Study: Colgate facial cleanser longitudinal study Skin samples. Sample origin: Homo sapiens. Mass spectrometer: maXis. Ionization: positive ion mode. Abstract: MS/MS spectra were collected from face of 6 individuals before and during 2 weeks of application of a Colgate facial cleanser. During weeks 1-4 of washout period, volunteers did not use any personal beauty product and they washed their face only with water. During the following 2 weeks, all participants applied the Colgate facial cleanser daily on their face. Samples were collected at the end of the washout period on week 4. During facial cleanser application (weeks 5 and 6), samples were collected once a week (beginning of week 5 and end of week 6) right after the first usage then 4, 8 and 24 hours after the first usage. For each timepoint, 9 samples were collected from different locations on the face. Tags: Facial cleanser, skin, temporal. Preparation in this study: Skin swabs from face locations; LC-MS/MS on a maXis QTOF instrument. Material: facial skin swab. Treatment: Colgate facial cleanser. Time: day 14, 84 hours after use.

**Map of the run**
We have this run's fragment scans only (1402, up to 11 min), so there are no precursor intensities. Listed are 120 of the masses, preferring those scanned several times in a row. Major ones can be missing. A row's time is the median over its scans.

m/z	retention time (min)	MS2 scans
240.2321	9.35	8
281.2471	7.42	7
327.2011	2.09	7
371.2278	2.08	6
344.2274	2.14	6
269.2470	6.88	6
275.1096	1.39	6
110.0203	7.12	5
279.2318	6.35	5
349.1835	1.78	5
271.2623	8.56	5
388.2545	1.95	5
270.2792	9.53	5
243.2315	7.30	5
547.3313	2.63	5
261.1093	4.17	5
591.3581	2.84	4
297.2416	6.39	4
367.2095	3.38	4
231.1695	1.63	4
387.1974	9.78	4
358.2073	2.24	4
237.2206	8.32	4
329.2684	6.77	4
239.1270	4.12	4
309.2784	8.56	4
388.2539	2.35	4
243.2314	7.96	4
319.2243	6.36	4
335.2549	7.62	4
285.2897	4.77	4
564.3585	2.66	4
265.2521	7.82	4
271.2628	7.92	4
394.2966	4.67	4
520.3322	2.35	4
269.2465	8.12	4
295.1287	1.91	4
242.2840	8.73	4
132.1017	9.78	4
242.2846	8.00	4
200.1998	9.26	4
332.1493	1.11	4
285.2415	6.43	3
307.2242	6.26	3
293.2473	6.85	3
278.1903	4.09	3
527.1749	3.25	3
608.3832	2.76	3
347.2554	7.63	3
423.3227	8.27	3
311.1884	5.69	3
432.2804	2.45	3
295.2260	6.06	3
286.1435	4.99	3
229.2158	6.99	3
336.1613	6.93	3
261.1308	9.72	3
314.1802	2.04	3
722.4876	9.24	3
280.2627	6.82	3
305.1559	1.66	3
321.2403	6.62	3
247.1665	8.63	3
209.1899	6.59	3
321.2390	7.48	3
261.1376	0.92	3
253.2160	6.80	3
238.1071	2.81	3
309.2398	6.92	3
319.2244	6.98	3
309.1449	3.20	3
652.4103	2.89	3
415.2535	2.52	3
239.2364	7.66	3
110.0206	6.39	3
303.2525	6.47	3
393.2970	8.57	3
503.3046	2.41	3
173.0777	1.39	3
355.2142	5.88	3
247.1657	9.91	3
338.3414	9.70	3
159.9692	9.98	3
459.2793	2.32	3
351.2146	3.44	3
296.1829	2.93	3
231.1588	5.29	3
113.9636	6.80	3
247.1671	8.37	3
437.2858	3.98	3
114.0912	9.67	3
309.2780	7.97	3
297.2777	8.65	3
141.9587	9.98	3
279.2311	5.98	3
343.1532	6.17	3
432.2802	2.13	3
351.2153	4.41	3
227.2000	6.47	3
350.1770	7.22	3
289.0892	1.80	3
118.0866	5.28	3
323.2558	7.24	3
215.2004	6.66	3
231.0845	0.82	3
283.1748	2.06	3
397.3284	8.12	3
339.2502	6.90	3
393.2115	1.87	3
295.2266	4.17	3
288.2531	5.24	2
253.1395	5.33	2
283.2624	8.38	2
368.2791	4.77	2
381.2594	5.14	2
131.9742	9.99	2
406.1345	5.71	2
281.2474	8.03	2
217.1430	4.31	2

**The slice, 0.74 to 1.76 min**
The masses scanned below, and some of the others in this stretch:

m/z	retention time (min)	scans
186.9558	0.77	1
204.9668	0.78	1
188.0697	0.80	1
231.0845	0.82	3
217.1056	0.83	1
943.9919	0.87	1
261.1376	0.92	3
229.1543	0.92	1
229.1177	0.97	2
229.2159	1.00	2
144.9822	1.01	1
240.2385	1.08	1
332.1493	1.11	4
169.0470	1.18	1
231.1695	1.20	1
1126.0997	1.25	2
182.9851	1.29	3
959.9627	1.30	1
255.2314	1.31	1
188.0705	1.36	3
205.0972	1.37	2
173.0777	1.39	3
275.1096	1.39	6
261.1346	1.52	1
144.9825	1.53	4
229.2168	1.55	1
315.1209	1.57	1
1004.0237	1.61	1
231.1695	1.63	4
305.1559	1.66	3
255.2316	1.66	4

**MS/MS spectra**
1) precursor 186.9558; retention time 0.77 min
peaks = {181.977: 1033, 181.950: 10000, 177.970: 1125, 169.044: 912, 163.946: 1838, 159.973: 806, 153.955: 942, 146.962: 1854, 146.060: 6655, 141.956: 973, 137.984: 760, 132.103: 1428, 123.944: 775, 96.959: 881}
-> Likely inorganic or metal-containing ion. A better scan would help confirm this. Confidence 0.78.

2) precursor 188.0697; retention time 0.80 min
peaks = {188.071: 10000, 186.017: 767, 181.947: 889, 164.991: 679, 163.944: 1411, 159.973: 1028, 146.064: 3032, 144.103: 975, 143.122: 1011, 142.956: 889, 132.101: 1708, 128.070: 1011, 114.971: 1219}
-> The ion is C11H10NO2+. A better scan would help confirm this.

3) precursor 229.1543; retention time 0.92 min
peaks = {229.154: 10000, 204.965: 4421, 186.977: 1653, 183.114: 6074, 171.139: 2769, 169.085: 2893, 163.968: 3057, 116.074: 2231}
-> Ion formula probably C11H21N2O3+. A better scan would help confirm this.

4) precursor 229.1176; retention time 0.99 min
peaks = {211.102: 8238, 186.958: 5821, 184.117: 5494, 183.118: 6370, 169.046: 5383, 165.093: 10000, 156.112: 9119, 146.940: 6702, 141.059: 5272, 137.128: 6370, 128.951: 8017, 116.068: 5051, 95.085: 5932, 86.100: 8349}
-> The ion is C10H17N2O4+. A better scan would help confirm this. Much of the strong signal is not assigned to this ion.

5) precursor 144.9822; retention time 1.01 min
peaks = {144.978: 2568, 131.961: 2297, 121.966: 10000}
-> Ion formula probably C5H2N2NaS+. A better scan would help confirm this. Much of the strong signal is not assigned to this ion.

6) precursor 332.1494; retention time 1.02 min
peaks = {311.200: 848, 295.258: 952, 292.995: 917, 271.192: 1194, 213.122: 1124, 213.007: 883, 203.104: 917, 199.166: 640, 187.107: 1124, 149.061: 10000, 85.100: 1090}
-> Ion formula probably C18H22NO5+. Much of the strong signal is not assigned to this ion.

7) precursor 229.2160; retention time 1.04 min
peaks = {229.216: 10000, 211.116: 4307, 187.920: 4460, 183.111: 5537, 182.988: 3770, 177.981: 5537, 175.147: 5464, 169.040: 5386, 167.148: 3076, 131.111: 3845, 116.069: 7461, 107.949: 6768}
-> Ion formula probably C14H29O2+. A better scan would help confirm this. Much of the strong signal is not assigned to this ion.

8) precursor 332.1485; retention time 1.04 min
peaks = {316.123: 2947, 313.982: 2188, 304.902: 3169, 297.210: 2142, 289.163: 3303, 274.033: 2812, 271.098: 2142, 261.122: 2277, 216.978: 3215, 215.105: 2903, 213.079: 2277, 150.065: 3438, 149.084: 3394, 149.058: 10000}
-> Ion formula probably C18H22NO5+. Much of the strong signal is not assigned to this ion.

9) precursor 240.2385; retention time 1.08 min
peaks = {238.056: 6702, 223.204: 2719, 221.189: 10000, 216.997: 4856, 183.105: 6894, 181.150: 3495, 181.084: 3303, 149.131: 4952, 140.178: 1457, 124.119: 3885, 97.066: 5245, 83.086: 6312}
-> No formula scored well. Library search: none.

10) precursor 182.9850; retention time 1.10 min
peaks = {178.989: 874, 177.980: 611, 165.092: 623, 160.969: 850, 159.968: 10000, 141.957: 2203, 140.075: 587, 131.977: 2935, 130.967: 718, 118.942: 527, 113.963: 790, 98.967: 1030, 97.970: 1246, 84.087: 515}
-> Likely inorganic or metal-containing ion. Confidence 0.80.

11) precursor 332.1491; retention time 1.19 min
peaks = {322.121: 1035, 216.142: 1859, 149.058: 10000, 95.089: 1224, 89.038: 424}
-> Ion formula probably C18H22NO5+. Much of the strong signal is not assigned to this ion.

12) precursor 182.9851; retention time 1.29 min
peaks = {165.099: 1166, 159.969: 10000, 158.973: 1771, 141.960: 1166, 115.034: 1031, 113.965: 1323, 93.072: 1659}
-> Likely inorganic or metal-containing ion. Confidence 0.80.

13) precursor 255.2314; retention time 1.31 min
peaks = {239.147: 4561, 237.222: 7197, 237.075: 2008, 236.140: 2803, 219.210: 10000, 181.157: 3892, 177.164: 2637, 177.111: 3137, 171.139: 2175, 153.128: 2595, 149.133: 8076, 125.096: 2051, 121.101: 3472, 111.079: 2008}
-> Likely formula C16H30O2 ([M+H]+, ion C16H31O2+).

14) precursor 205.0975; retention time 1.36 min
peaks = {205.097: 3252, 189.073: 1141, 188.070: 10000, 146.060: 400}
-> [M+H]+ of C11H12N2O2, probably Tryptophan, NC(Cc1c[nH]c2ccccc12)C(=O)O. Confidence 0.78. Class: Indoles and derivatives.
Candidates for C11H12N2O2 [M+H]+, with the chance of each: Tryptophan, NC(Cc1c[nH]c2ccccc12)C(=O)O 0.78; none of these 0.22
Peak formulas, by exact mass: 146.060 = C9H8NO+ (C2H5NO lost); 188.070 = C11H10NO2+ (NH3 lost); 205.097 = C11H13N2O2+ precursor

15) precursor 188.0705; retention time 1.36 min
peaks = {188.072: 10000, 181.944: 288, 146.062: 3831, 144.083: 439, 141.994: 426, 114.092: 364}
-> Comes out with scan 14, and the two masses fit one molecule, C11H12N2O2, as [M+H]+ there and [M+H-NH3]+ here. From this scan alone: Tentative formulas, best first: C8H11FNO3+ 0.99. Top candidate: [M+H]+ of C8H10FNO3. Assuming C8H11FNO3+: assigned product ions: 146.062 C6H9FNO2+, 144.083 C7H11FNO+. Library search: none.

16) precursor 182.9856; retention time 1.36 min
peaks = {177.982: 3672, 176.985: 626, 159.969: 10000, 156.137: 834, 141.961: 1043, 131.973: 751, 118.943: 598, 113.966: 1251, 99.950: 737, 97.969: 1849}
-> Likely inorganic or metal-containing ion. Confidence 0.80.

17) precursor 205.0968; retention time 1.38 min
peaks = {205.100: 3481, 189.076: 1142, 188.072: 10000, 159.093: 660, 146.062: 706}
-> [M+H]+ of C11H12N2O2, probably Tryptophan, NC(Cc1c[nH]c2ccccc12)C(=O)O. Confidence 0.78. Class: Indoles and derivatives.
Candidates for C11H12N2O2 [M+H]+, with the chance of each: Tryptophan, NC(Cc1c[nH]c2ccccc12)C(=O)O 0.78; none of these 0.22
Peak formulas, by exact mass: 188.072 = C11H10NO2+ (NH3 lost)

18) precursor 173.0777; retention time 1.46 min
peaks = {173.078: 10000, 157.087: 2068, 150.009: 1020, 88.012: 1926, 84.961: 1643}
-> Ion formula probably C6H14NaO4+. A better scan would help confirm this.

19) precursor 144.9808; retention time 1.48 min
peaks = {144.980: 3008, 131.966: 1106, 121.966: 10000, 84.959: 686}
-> Ion formula probably C2H7ClO3P+. A better scan would help confirm this. Much of the strong signal is not assigned to this ion.

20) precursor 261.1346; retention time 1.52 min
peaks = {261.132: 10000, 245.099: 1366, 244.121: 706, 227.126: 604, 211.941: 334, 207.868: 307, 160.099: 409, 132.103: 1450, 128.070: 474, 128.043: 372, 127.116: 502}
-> Ion formula probably C13H17N4O2+.

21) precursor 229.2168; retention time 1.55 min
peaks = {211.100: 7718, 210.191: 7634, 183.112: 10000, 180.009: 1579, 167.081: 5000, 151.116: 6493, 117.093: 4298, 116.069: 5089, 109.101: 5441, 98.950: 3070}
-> Ion formula probably C14H29O2+. A better scan would help confirm this. Much of the strong signal is not assigned to this ion.

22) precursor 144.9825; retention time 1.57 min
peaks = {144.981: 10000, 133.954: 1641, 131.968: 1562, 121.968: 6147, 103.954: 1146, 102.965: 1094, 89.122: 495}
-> Likely inorganic or metal-containing ion. Confidence 0.80.

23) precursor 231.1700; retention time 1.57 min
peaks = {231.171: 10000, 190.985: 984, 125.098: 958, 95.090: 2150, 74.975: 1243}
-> Ion formula probably C11H23N2O3+. A better scan would help confirm this.

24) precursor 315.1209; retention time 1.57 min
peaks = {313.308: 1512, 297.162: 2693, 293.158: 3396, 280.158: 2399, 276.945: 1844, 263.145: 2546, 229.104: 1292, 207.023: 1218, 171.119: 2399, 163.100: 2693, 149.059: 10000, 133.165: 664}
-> The ion is C18H19O5+. A better scan would help confirm this. Much of the strong signal is not assigned to this ion.

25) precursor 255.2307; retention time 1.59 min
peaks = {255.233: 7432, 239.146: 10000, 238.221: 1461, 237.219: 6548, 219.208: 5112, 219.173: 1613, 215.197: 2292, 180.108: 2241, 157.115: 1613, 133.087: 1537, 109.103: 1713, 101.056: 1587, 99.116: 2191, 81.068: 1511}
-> Likely formula C16H30O2 ([M+H]+, ion C16H31O2+). Much of the strong signal is not assigned to this ion.

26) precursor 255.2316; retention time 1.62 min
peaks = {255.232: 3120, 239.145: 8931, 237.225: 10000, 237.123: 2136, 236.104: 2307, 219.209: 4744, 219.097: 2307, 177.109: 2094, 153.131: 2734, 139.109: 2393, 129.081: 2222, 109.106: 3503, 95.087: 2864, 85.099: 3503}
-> Likely formula C16H30O2 ([M+H]+, ion C16H31O2+). Much of the strong signal is not assigned to this ion.

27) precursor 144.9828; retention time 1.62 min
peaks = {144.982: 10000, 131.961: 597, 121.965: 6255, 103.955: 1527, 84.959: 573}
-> Reads as chromium adduct ion (CrC2H7NO3+). Confidence 0.86.

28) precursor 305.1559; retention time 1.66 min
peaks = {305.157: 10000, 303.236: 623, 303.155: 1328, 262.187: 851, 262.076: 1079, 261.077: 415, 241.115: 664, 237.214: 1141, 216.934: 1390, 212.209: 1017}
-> Ion formula probably C12H26NaO7+. This ion alone may not settle the call.

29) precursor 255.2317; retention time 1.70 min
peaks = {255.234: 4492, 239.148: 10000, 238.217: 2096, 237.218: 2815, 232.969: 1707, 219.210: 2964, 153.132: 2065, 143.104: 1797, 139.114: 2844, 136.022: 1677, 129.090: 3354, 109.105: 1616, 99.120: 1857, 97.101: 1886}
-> Precursor loses 2 H2O to 219.210. Low-mass fragments fit 97.101 C7H13+. No formula scored well. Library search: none.

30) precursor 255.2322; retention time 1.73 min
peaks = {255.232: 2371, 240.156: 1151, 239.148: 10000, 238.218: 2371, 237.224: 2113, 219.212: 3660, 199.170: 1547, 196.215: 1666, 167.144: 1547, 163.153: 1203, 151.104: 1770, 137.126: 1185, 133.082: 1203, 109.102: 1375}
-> Likely formula C16H30O2 ([M+H]+, ion C16H31O2+). Much of the strong signal is not assigned to this ion.

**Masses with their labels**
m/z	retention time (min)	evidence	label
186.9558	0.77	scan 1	probably an inorganic or metal-containing ion
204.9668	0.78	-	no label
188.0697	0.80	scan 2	probably C11H10NO2+
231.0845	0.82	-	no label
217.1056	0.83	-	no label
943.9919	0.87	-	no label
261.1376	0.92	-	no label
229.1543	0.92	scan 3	tentatively C11H21N2O3+
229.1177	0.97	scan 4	probably C10H17N2O4+ (the spectrum may be mixed)
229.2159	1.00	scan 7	tentatively C14H29O2+ (the spectrum may be mixed)
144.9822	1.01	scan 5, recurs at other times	tentatively C5H2N2NaS+ (the spectrum may be mixed) (perhaps background, or a peak's tail)
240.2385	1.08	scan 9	no label
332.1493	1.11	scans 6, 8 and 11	tentatively C18H22NO5+ (the spectrum may be mixed)
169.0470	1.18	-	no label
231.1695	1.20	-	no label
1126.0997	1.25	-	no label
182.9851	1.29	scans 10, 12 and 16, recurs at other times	probably an inorganic or metal-containing ion (perhaps background, or a peak's tail)
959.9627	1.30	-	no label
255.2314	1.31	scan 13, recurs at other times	probably C16H30O2 [M+H]+ (perhaps background, or a peak's tail)
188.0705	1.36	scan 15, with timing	probably [M+H-NH3]+ of the molecule that gives 205.0972 (likely Tryptophan)
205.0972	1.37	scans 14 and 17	likely Tryptophan, C11H12N2O2 [M+H]+
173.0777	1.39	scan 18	tentatively C6H14NaO4+
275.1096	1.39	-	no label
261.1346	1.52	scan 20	tentatively C13H17N4O2+
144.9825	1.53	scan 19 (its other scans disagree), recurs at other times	tentatively C2H7ClO3P+ (the spectrum may be mixed) (perhaps background, or a peak's tail)
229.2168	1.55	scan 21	tentatively C14H29O2+ (the spectrum may be mixed)
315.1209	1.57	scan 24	probably C18H19O5+ (the spectrum may be mixed)
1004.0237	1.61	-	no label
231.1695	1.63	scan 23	tentatively C11H23N2O3+
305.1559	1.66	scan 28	tentatively C12H26NaO7+
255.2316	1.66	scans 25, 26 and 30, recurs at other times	probably C16H30O2 [M+H]+ (the spectrum may be mixed) (perhaps background, or a peak's tail)

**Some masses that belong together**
- At 1.37 min, 2 masses probably come from one molecule, likely Tryptophan (C11H12N2O2): 205.0972 [M+H]+ and 188.0705 [M+H-NH3]+.